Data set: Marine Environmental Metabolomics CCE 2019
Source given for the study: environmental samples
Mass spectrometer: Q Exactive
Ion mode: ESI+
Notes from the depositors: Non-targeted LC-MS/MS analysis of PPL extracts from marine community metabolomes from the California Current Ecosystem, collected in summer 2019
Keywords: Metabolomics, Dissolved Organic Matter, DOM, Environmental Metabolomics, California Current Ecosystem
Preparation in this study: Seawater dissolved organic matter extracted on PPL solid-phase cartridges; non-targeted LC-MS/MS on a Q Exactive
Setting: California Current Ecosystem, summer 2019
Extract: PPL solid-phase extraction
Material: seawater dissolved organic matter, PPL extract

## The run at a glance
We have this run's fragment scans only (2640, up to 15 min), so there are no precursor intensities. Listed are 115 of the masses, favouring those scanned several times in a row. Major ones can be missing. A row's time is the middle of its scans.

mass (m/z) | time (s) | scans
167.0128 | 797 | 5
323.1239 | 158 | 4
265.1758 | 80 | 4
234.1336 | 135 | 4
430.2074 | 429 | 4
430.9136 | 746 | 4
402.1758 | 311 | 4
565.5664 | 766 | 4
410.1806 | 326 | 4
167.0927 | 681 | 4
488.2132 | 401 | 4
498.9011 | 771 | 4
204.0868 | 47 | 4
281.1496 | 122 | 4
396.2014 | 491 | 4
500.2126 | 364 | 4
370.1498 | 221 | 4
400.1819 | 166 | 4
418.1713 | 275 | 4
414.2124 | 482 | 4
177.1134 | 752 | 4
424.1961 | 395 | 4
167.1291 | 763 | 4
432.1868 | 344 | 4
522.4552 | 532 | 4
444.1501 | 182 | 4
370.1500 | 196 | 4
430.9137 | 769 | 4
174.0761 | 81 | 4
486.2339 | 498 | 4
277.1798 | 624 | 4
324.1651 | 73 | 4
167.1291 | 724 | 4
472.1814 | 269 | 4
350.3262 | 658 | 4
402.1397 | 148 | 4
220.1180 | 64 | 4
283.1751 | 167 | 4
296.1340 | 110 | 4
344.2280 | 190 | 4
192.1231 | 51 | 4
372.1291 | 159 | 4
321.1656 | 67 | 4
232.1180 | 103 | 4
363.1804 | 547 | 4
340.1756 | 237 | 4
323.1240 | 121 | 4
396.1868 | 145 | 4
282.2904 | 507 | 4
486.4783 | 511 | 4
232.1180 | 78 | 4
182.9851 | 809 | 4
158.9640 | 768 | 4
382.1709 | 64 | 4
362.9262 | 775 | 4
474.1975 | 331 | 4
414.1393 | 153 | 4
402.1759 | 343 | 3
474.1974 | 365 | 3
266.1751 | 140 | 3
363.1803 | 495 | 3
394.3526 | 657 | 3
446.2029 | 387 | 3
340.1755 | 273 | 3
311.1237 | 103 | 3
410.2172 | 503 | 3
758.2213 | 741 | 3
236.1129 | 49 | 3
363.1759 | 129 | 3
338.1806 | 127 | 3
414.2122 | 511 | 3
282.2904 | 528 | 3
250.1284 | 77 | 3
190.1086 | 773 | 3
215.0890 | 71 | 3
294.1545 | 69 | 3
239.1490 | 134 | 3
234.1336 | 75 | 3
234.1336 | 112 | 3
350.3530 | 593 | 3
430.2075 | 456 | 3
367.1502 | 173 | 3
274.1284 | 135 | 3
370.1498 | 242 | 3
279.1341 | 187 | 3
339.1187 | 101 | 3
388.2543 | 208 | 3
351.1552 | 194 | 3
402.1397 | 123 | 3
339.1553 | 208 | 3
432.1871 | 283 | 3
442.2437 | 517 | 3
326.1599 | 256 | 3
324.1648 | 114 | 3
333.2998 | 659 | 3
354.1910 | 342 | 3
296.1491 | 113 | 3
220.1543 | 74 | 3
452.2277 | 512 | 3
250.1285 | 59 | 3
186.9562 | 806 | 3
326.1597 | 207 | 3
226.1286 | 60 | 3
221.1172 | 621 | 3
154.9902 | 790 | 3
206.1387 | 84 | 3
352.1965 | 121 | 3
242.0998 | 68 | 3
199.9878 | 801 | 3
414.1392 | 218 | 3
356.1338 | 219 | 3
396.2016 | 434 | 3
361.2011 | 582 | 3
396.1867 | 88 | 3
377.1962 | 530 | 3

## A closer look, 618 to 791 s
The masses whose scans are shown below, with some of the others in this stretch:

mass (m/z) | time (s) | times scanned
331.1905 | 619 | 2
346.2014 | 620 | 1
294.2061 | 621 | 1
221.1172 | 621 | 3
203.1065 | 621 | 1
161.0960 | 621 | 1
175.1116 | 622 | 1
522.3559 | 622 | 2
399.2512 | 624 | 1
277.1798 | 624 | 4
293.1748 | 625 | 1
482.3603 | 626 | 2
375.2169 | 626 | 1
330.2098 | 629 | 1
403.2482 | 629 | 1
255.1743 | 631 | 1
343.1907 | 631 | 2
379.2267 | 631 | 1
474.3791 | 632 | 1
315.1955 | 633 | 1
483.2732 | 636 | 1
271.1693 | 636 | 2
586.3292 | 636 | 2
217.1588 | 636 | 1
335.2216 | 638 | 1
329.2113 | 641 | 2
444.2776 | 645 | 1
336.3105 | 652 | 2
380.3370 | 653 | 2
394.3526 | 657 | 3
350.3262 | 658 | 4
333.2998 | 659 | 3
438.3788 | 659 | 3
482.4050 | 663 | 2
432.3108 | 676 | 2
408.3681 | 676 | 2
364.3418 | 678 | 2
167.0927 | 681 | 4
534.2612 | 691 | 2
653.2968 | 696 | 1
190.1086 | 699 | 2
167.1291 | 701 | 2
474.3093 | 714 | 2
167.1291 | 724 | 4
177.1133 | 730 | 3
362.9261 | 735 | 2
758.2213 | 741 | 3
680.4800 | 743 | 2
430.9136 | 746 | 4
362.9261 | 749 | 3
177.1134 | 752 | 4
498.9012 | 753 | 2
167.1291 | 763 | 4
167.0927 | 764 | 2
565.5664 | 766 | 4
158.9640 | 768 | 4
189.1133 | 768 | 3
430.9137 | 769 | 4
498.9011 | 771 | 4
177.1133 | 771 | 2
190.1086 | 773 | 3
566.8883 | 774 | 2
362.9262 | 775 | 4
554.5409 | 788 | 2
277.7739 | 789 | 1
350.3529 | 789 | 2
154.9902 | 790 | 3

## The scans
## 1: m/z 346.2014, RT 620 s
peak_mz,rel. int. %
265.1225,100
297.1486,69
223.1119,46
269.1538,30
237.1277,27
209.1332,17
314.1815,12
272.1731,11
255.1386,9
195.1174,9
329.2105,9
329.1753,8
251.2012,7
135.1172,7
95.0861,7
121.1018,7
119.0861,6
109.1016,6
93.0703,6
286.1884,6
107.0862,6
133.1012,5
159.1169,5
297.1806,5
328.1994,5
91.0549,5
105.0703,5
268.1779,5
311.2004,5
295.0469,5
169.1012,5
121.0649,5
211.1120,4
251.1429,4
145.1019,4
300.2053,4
Likely formula C20H24O4 ([M+NH4]+, ion C20H28NO4+). Estimated probability 0.97.
Peaks:
329.1753 C20H25O4+
269.1538 C18H21O2+
265.1225 C18H17O2+
255.1386 C17H19O2+
237.1277 C17H17O+
211.1120 C15H15O+
209.1332 C16H17+
195.1174 C15H15+
169.1012 C13H13+
159.1169 C12H15+
135.1172 C10H15+
133.1012 C10H13+
121.1018 C9H13+
121.0649 C8H9O+
119.0861 C9H11+
109.1016 C8H13+
107.0862 C8H11+
105.0703 C8H9+
95.0861 C7H11+
93.0703 C7H9+
91.0549 C7H7+

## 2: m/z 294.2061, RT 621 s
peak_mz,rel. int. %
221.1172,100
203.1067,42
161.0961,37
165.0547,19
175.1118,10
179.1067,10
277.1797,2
Ion formula C17H28NO3+; adduct and structure open. Estimated probability 1.00. Class: Benzene and substituted derivatives.
Peaks:
221.1172 C13H17O3+
179.1067 C11H15O2+
175.1118 C12H15O+
165.0547 C9H9O3+
161.0961 C11H13O+

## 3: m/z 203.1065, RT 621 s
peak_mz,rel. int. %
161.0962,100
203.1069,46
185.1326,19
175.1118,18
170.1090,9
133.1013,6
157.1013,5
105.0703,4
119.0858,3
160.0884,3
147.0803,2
Ion formula C13H15O2+; adduct and structure open. Estimated probability 1.00.
Peaks:
203.1069 C13H15O2+ (precursor)
175.1118 C12H15O+
161.0962 C11H13O+
157.1013 C12H13+
133.1013 C10H13+
105.0703 C8H9+

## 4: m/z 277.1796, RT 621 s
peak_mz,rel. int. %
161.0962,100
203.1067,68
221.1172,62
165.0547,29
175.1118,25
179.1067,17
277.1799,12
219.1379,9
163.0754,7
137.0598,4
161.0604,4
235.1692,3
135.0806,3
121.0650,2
Ion formula C17H25O3+; adduct and structure open. Estimated probability 1.00.
Peaks:
277.1799 C17H25O3+ (precursor)
221.1172 C13H17O3+
219.1379 C14H19O2+
203.1067 C13H15O2+
179.1067 C11H15O2+
175.1118 C12H15O+
165.0547 C9H9O3+
163.0754 C10H11O2+
161.0962 C11H13O+
137.0598 C8H9O2+
Chance of each structure for C17H24O3 [M+H]+:
CC(C)(C)C1=CC(=CC(=O)CO)C=C(C(C)(C)C)C1=O 0.10
not listed 0.90

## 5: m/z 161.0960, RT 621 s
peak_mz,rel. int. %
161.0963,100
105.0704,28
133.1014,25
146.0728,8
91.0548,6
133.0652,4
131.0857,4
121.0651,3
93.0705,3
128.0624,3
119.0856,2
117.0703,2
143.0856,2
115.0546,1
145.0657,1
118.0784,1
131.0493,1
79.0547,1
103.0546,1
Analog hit: 4-Phenyl-3-buten-2-one | CC(=O)C=Cc1ccccc1 | [M+H]+ | delta +14.0157 | +CH2. So [M+H]+ of C11H12O. Reads as one more CH2 (methylated form or homolog). Treat the relationship as a lead only.
Peaks:
161.0963 C11H13O+ (precursor)
146.0728 C10H10O+•
145.0657 C10H9O+
143.0856 C11H11+
133.1014 C10H13+
131.0857 C10H11+
131.0493 C9H7O+
121.0651 C8H9O+
119.0856 C9H11+
117.0703 C9H9+
115.0546 C9H7+
105.0704 C8H9+
103.0546 C8H7+
93.0705 C7H9+
91.0548 C7H7+
79.0547 C6H7+

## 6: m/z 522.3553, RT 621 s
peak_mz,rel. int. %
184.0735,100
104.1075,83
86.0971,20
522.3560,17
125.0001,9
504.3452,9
Level 3: LPC 18:1 | C26H52NO7P | [M+H]+. Double-bond position and branching are not determined.
Peaks:
522.3560 C26H53NO7P+ (precursor)
504.3452 C26H51NO6P+
184.0735 C5H15NO4P+
125.0001 C2H6O4P+
104.1075 C5H14NO+
86.0971 C5H12N+

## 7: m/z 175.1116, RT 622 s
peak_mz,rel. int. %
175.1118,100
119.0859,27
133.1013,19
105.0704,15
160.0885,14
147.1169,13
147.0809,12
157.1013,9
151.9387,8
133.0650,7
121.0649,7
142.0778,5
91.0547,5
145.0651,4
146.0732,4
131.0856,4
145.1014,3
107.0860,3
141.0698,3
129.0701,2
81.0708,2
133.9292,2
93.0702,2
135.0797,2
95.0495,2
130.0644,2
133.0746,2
Ion formula C12H15O+; adduct and structure open. Estimated probability 1.00.
Peaks:
175.1118 C12H15O+ (precursor)
160.0885 C11H12O+•
157.1013 C12H13+
147.1169 C11H15+
147.0809 C10H11O+
146.0732 C10H10O+•
145.1014 C11H13+
145.0651 C10H9O+
142.0778 C11H10+•
141.0698 C11H9+
133.1013 C10H13+
133.0650 C9H9O+
131.0856 C10H11+
129.0701 C10H9+
121.0649 C8H9O+
119.0859 C9H11+
107.0860 C8H11+
105.0704 C8H9+
95.0495 C6H7O+
93.0702 C7H9+
91.0547 C7H7+
81.0708 C6H9+

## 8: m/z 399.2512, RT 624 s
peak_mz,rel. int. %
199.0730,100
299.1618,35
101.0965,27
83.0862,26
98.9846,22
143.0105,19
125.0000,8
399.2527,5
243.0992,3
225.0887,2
C18H39O7P, seen as [M+H]+. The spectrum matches Tri(butoxyethyl)phosphate, CCCCOCCOP(=O)(OCCOCCCC)OCCOCCCC (MSI level 2). (Organic acids and derivatives / Organic phosphoric acids and derivatives).
Peaks:
399.2527 C18H40O7P+ (precursor)
243.0992 C8H20O6P+
225.0887 C8H18O5P+
199.0730 C6H16O5P+
143.0105 C2H8O5P+
125.0000 C2H6O4P+
101.0965 C6H13O+ from *CCOCCCC
98.9846 H4O4P+
83.0862 C6H11+

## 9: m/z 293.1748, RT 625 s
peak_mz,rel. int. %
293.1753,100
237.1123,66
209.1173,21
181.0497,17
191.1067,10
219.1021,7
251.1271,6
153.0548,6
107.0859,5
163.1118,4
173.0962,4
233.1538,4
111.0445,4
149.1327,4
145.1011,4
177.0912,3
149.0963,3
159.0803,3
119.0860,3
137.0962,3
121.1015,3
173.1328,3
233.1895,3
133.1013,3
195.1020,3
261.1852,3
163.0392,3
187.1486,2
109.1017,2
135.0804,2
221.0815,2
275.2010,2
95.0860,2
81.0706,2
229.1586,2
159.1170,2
Ion formula C17H25O4+; adduct and structure open. Estimated probability 0.99.
Peaks:
293.1753 C17H25O4+ (precursor)
237.1123 C13H17O4+
233.1538 C15H21O2+
219.1021 C13H15O3+
209.1173 C12H17O3+
195.1020 C11H15O3+
191.1067 C12H15O2+
181.0497 C9H9O4+
177.0912 C11H13O2+
173.1328 C13H17+
173.0962 C12H13O+
163.1118 C11H15O+
159.0803 C11H11O+
153.0548 C8H9O3+
149.1327 C11H17+
149.0963 C10H13O+
145.1011 C11H13+
137.0962 C9H13O+
133.1013 C10H13+
121.1015 C9H13+
119.0860 C9H11+
111.0445 C6H7O2+
107.0859 C8H11+

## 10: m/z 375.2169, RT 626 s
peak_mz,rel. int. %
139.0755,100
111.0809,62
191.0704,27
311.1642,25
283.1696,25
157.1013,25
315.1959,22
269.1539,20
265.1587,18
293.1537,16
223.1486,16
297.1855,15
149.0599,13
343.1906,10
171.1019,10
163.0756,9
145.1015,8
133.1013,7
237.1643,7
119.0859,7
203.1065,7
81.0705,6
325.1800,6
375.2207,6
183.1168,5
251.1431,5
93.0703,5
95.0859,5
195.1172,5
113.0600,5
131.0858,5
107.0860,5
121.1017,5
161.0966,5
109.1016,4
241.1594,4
Ion formula C22H31O5+; adduct and structure open. Estimated probability 1.00.
Peaks:
375.2207 C22H31O5+ (precursor)
343.1906 C21H27O4+
325.1800 C21H25O3+
315.1959 C20H27O3+
297.1855 C20H25O2+
293.1537 C20H21O2+
283.1696 C19H23O2+
269.1539 C18H21O2+
265.1587 C19H21O+
241.1594 C17H21O+
237.1643 C18H21+
223.1486 C17H19+
203.1065 C13H15O2+
195.1172 C15H15+
191.0704 C11H11O3+
183.1168 C14H15+
171.1019 C9H15O3+
163.0756 C10H11O2+
161.0966 C11H13O+
157.1013 C12H13+
149.0599 C9H9O2+
145.1015 C11H13+
139.0755 C8H11O2+
133.1013 C10H13+
131.0858 C10H11+
121.1017 C9H13+
119.0859 C9H11+
113.0600 C6H9O2+
111.0809 C7H11O+
109.1016 C8H13+
107.0860 C8H11+
95.0859 C7H11+
93.0703 C7H9+
81.0705 C6H9+

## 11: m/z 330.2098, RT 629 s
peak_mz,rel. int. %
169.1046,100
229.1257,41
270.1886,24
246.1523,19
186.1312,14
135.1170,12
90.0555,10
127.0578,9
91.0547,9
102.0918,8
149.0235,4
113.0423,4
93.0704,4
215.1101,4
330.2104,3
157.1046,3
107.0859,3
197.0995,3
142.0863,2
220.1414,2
Likely formula C17H31NO3S ([M+H]+, ion C17H32NO3S+). Estimated probability 0.91. Class: Carboxylic acids and derivatives.
Peaks:
330.2104 C17H32NO3S+ (precursor)
270.1886 C15H28NOS+
246.1523 C12H24NO2S+
229.1257 C12H21O2S+
186.1312 C10H20NS+
169.1046 C10H17S+
135.1170 C10H15+
127.0578 C7H11S+
102.0918 C5H12NO+
91.0547 C7H7+
90.0555 C3H8NO2+

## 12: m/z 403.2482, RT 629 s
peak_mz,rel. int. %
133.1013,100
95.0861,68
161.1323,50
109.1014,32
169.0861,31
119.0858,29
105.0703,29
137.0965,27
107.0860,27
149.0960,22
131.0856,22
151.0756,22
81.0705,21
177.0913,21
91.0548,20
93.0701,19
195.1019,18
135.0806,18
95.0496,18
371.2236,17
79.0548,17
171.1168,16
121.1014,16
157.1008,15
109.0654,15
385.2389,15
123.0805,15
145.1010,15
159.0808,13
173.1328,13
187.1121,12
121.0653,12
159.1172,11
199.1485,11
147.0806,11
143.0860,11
Ion formula C24H35O5+; adduct and structure open. Estimated probability 1.00.
Peaks:
385.2389 C24H33O4+
371.2236 C23H31O4+
199.1485 C15H19+
195.1019 C11H15O3+
187.1121 C13H15O+
177.0913 C11H13O2+
173.1328 C13H17+
171.1168 C13H15+
169.0861 C9H13O3+
161.1323 C12H17+
159.1172 C12H15+
159.0808 C11H11O+
157.1008 C12H13+
151.0756 C9H11O2+
149.0960 C10H13O+
147.0806 C10H11O+
145.1010 C11H13+
143.0860 C11H11+
137.0965 C9H13O+
135.0806 C9H11O+
133.1013 C10H13+
131.0856 C10H11+
123.0805 C8H11O+
121.1014 C9H13+
121.0653 C8H9O+
119.0858 C9H11+
109.1014 C8H13+
109.0654 C7H9O+
107.0860 C8H11+
105.0703 C8H9+
95.0861 C7H11+
95.0496 C6H7O+
93.0701 C7H9+
91.0548 C7H7+
81.0705 C6H9+
79.0548 C6H7+

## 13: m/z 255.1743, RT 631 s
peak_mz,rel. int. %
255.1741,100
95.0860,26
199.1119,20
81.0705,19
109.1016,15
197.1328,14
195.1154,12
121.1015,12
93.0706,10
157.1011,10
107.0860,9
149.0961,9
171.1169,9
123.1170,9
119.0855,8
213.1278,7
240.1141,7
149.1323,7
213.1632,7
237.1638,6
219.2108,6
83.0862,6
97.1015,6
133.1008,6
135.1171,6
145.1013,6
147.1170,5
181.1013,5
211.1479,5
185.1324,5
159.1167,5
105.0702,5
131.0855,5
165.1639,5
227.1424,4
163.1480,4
Ion formula C18H23O+; adduct and structure open. Estimated probability 1.00.
Peaks:
255.1741 C18H23O+ (precursor)
237.1638 C18H21+
213.1278 C15H17O+
211.1479 C16H19+
199.1119 C14H15O+
197.1328 C15H17+
185.1324 C14H17+
181.1013 C14H13+
171.1169 C13H15+
163.1480 C12H19+
159.1167 C12H15+
157.1011 C12H13+
149.1323 C11H17+
149.0961 C10H13O+
147.1170 C11H15+
145.1013 C11H13+
135.1171 C10H15+
133.1008 C10H13+
131.0855 C10H11+
123.1170 C9H15+
121.1015 C9H13+
119.0855 C9H11+
109.1016 C8H13+
107.0860 C8H11+
105.0702 C8H9+
97.1015 C7H13+
95.0860 C7H11+
93.0706 C7H9+
83.0862 C6H11+
81.0705 C6H9+

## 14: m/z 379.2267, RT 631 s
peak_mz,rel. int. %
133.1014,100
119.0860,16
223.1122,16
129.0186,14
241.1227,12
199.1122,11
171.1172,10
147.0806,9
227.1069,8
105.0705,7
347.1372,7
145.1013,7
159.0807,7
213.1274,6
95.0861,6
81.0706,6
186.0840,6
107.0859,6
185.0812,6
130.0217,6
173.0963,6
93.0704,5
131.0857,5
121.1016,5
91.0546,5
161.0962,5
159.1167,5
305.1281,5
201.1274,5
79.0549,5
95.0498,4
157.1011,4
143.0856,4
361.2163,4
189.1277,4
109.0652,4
Ion formula C25H31O3+; adduct and structure open. Estimated probability 0.99.
Peaks:
241.1227 C16H17O2+
227.1069 C15H15O2+
223.1122 C16H15O+
213.1274 C15H17O+
201.1274 C14H17O+
199.1122 C14H15O+
173.0963 C12H13O+
171.1172 C13H15+
161.0962 C11H13O+
159.1167 C12H15+
159.0807 C11H11O+
157.1011 C12H13+
147.0806 C10H11O+
145.1013 C11H13+
143.0856 C11H11+
133.1014 C10H13+
131.0857 C10H11+
121.1016 C9H13+
119.0860 C9H11+
107.0859 C8H11+
105.0705 C8H9+
95.0861 C7H11+
95.0498 C6H7O+
93.0704 C7H9+
91.0546 C7H7+
81.0706 C6H9+
79.0549 C6H7+

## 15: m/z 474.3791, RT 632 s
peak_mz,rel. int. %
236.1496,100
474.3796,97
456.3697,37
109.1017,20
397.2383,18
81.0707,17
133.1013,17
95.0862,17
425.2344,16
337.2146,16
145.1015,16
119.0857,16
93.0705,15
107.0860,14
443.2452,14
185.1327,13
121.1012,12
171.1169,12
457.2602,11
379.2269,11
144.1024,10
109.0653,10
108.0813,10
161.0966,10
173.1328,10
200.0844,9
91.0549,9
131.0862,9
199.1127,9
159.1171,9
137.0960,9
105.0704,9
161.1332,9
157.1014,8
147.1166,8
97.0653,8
Fragments are those of a lyso-DGTS or lyso-DGTA betaine lipid. Mass fits LDGTS 16:0, C26H51NO6, as [M+H]+.
Peaks:
474.3796 C26H52NO6+ (precursor)
456.3697 C26H50NO5+
236.1496 C10H22NO5+
199.1127 C14H15O+
185.1327 C14H17+
173.1328 C13H17+
171.1169 C13H15+
161.1332 C12H17+
161.0966 C11H13O+
159.1171 C12H15+
157.1014 C12H13+
147.1166 C11H15+
145.1015 C11H13+
144.1024 C7H14NO2+
137.0960 C9H13O+
133.1013 C10H13+
131.0862 C10H11+
121.1012 C9H13+
119.0857 C9H11+
109.1017 C8H13+
109.0653 C7H9O+
108.0813 C7H10N+
107.0860 C8H11+
105.0704 C8H9+
97.0653 C6H9O+
95.0862 C7H11+
93.0705 C7H9+
91.0549 C7H7+
81.0707 C6H9+

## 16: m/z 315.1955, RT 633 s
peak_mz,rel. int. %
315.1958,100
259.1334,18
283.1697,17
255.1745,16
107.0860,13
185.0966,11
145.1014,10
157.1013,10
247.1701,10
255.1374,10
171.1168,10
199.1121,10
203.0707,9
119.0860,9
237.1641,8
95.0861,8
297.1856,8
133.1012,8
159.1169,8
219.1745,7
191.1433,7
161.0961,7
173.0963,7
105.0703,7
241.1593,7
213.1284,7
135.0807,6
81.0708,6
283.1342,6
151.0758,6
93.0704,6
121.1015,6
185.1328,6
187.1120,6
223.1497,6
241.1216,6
Ion formula C20H27O3+; adduct and structure open. Estimated probability 1.00.
Peaks:
315.1958 C20H27O3+ (precursor)
297.1856 C20H25O2+
283.1697 C19H23O2+
259.1334 C16H19O3+
255.1745 C18H23O+
247.1701 C16H23O2+
241.1593 C17H21O+
237.1641 C18H21+
223.1497 C17H19+
219.1745 C15H23O+
213.1284 C15H17O+
203.0707 C12H11O3+
199.1121 C14H15O+
191.1433 C13H19O+
187.1120 C13H15O+
185.1328 C14H17+
185.0966 C13H13O+
173.0963 C12H13O+
171.1168 C13H15+
161.0961 C11H13O+
159.1169 C12H15+
157.1013 C12H13+
151.0758 C9H11O2+
145.1014 C11H13+
135.0807 C9H11O+
133.1012 C10H13+
121.1015 C9H13+
119.0860 C9H11+
107.0860 C8H11+
105.0703 C8H9+
95.0861 C7H11+
93.0704 C7H9+
81.0708 C6H9+

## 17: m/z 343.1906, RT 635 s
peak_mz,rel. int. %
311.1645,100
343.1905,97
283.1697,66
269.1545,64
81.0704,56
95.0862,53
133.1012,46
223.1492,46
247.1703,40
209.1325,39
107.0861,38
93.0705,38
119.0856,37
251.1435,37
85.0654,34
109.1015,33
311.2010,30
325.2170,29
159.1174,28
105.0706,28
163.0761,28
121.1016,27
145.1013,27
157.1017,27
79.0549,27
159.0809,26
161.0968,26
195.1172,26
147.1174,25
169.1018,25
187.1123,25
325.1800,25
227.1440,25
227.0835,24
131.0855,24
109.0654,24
Ion formula C21H27O4+; adduct and structure open. Estimated probability 1.00.
Peaks:
343.1905 C21H27O4+ (precursor)
325.1800 C21H25O3+
311.1645 C20H23O3+
283.1697 C19H23O2+
269.1545 C18H21O2+
251.1435 C18H19O+
247.1703 C16H23O2+
227.1440 C16H19O+
223.1492 C17H19+
209.1325 C16H17+
195.1172 C15H15+
187.1123 C13H15O+
169.1018 C13H13+
163.0761 C10H11O2+
161.0968 C11H13O+
159.1174 C12H15+
159.0809 C11H11O+
157.1017 C12H13+
147.1174 C11H15+
145.1013 C11H13+
133.1012 C10H13+
131.0855 C10H11+
121.1016 C9H13+
119.0856 C9H11+
109.1015 C8H13+
109.0654 C7H9O+
107.0861 C8H11+
105.0706 C8H9+
95.0862 C7H11+
93.0705 C7H9+
85.0654 C5H9O+
81.0704 C6H9+
79.0549 C6H7+

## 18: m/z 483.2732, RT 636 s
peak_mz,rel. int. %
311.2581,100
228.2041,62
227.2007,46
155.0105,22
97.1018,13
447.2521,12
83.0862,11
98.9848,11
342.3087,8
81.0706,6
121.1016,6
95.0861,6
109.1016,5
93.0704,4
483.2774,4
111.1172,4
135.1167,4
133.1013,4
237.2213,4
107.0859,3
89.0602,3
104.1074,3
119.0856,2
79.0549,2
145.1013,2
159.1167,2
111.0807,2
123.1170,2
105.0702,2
Likely formula C22H43O9P ([M+H]+, ion C22H44O9P+). Estimated probability 0.98. Class: Glycerophospholipids.
Peaks:
483.2774 C22H44O9P+ (precursor)
447.2521 C22H40O7P+
311.2581 C19H35O3+
227.2007 C14H27O2+
155.0105 C3H8O5P+
121.1016 C9H13+
109.1016 C8H13+
98.9848 H4O4P+
97.1018 C7H13+
95.0861 C7H11+
93.0704 C7H9+
83.0862 C6H11+
81.0706 C6H9+

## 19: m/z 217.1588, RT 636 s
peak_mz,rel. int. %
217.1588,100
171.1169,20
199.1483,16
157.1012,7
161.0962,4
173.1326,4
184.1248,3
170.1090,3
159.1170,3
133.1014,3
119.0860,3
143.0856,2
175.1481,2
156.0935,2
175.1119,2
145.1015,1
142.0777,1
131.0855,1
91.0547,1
Ion formula C15H21O+; adduct and structure open. Estimated probability 1.00.
Peaks:
217.1588 C15H21O+ (precursor)
199.1483 C15H19+
184.1248 C14H16+•
175.1481 C13H19+
175.1119 C12H15O+
173.1326 C13H17+
171.1169 C13H15+
170.1090 C13H14+•
161.0962 C11H13O+
159.1170 C12H15+
157.1012 C12H13+
145.1015 C11H13+
143.0856 C11H11+
133.1014 C10H13+
119.0860 C9H11+

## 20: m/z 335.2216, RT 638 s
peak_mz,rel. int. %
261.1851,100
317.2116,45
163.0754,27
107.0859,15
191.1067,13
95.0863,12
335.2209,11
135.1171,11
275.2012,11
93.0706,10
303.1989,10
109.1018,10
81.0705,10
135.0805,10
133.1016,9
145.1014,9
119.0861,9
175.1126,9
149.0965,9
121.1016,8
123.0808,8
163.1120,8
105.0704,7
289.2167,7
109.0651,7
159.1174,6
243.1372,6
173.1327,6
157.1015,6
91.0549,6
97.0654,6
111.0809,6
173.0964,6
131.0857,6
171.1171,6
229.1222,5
Likely formula C20H30O4 ([M+H]+, ion C20H31O4+). Estimated probability 0.94.
Peaks:
335.2209 C20H31O4+ (precursor)
317.2116 C20H29O3+
289.2167 C19H29O2+
275.2012 C18H27O2+
261.1851 C17H25O2+
191.1067 C12H15O2+
175.1126 C12H15O+
173.1327 C13H17+
173.0964 C12H13O+
171.1171 C13H15+
163.1120 C11H15O+
163.0754 C10H11O2+
159.1174 C12H15+
157.1015 C12H13+
149.0965 C10H13O+
145.1014 C11H13+
135.1171 C10H15+
135.0805 C9H11O+
133.1016 C10H13+
131.0857 C10H11+
123.0808 C8H11O+
121.1016 C9H13+
119.0861 C9H11+
111.0809 C7H11O+
109.1018 C8H13+
109.0651 C7H9O+
107.0859 C8H11+
105.0704 C8H9+
97.0654 C6H9O+
95.0863 C7H11+
93.0706 C7H9+
91.0549 C7H7+
81.0705 C6H9+

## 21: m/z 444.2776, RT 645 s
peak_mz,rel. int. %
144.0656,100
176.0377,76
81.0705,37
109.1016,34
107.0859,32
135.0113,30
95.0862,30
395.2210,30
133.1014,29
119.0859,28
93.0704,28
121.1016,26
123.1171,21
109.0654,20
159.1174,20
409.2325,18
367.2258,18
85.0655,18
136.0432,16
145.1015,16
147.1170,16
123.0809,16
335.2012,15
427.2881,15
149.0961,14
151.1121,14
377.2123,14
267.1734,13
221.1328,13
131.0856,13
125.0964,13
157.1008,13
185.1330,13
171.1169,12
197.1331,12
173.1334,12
Candidate ion formulas, none certain: C23H42NO5S+, score 0.82. If C23H42NO5S+: peaks explained: 221.1328 C17H17+, 197.1331 C15H17+, 185.1330 C14H17+, 176.0377 C6H10NO3S+, 173.1334 C13H17+, 171.1169 C13H15+, 159.1174 C12H15+, 157.1008 C12H13+, 151.1121 C10H15O+, 149.0961 C10H13O+, 147.1170 C11H15+, 145.1015 C11H13+, 144.0656 C6H10NO3+, 136.0432 C4H10NO2S+, 135.0113 C4H7O3S+, 133.1014 C10H13+, 131.0856 C10H11+, 125.0964 C8H13O+, 123.1171 C9H15+, 123.0809 C8H11O+, 121.1016 C9H13+, 119.0859 C9H11+, 109.1016 C8H13+, 109.0654 C7H9O+, 107.0859 C8H11+, 95.0862 C7H11+, 93.0704 C7H9+, 85.0655 C5H9O+, 81.0705 C6H9+.

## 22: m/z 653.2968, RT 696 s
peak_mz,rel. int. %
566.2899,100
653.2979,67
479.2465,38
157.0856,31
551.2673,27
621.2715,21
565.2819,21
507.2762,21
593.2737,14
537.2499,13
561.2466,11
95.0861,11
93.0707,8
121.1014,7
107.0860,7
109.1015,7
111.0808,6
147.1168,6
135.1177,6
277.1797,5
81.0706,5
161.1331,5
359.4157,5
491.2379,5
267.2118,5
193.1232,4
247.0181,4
Likely formula C37H40N4O7 ([M+H]+, ion C37H41N4O7+). Estimated probability 0.87. Class: Tetrapyrroles and derivatives.
Peaks:
653.2979 C37H41N4O7+ (precursor)
621.2715 C36H37N4O6+
565.2819 C34H37N4O4+
551.2673 C33H35N4O4+
537.2499 C32H33N4O4+
479.2465 C30H31N4O2+
267.2118 C20H27+
193.1232 C12H17O2+
161.1331 C12H17+
157.0856 C8H13O3+
147.1168 C11H15+
135.1177 C10H15+
121.1014 C9H13+
111.0808 C7H11O+
109.1015 C8H13+
107.0860 C8H11+
95.0861 C7H11+
93.0707 C7H9+
81.0706 C6H9+

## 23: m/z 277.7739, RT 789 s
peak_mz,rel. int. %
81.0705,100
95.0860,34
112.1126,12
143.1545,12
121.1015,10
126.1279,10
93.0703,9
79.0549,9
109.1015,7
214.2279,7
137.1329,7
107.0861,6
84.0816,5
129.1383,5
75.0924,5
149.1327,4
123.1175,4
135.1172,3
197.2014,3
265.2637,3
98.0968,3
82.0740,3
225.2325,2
Unknown.

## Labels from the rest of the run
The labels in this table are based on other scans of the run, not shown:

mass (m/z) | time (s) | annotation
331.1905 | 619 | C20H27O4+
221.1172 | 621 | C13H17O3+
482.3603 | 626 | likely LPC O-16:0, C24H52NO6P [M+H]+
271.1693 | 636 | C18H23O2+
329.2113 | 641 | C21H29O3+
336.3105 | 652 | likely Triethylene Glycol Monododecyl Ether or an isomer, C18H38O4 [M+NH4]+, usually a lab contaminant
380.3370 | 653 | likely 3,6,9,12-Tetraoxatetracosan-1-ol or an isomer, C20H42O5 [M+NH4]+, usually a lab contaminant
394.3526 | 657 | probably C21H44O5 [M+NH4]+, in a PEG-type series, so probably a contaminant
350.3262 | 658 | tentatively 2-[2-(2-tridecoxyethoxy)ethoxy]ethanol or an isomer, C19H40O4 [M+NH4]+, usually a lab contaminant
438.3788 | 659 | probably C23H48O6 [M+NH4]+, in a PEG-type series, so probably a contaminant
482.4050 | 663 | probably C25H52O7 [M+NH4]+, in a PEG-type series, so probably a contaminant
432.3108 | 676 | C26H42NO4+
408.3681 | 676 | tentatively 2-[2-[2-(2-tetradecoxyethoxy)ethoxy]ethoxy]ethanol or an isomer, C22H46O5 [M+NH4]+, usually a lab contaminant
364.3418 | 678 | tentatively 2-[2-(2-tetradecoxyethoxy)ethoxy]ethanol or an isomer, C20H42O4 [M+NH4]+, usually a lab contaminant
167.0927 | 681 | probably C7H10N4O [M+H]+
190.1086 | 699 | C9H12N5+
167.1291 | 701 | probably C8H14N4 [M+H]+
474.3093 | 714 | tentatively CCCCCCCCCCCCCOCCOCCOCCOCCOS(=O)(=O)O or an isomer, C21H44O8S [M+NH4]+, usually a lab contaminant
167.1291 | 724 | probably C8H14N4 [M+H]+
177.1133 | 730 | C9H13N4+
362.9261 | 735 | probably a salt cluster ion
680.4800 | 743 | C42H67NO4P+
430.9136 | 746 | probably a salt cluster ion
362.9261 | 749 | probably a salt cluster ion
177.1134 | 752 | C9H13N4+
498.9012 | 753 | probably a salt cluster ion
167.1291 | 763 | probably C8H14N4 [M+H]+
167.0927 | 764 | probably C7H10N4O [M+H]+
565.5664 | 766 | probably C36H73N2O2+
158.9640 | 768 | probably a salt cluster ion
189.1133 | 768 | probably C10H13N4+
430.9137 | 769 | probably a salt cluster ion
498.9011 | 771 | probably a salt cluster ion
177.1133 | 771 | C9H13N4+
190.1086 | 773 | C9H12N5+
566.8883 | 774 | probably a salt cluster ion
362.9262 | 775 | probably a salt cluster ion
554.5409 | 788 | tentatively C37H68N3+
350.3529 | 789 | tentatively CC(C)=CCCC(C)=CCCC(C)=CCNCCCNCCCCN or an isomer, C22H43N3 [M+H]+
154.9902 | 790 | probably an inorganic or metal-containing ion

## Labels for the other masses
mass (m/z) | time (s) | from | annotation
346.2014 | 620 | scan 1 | probably C20H24O4 [M+NH4]+
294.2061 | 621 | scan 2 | C17H28NO3+
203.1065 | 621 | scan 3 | C13H15O2+
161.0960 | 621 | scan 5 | probably C11H12O [M+H]+
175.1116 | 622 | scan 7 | C12H15O+
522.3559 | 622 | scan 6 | LPC 18:1, C26H52NO7P [M+H]+
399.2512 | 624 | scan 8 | putatively Tri(butoxyethyl)phosphate, C18H39O7P [M+H]+, usually a lab contaminant
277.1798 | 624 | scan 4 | C17H25O3+
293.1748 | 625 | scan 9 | C17H25O4+
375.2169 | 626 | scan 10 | C22H31O5+
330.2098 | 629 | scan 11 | probably C17H31NO3S [M+H]+
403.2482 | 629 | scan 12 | C24H35O5+
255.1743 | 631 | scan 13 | C18H23O+
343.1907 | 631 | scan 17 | C21H27O4+
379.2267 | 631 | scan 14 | C25H31O3+
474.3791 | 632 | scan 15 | LDGTS 16:0, C26H51NO6 [M+H]+
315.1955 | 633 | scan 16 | C20H27O3+
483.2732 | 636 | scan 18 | probably C22H43O9P [M+H]+
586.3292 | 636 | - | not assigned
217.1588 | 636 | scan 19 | C15H21O+
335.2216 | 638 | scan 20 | probably C20H30O4 [M+H]+
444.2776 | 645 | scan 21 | not assigned
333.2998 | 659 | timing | probably [M+H]+ of the molecule that gives 350.3262 (tentatively 2-[2-(2-tridecoxyethoxy)ethoxy]ethanol or an isomer), usually a lab contaminant
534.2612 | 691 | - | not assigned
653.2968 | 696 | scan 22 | probably C37H40N4O7 [M+H]+
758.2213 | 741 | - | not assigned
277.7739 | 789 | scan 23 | not assigned

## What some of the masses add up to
- At 658 s, 2 masses probably come from one molecule, tentatively 2-[2-(2-tridecoxyethoxy)ethoxy]ethanol or an isomer (C19H40O4), usually a lab contaminant: 350.3262 [M+NH4]+ and 333.2998 [M+H]+.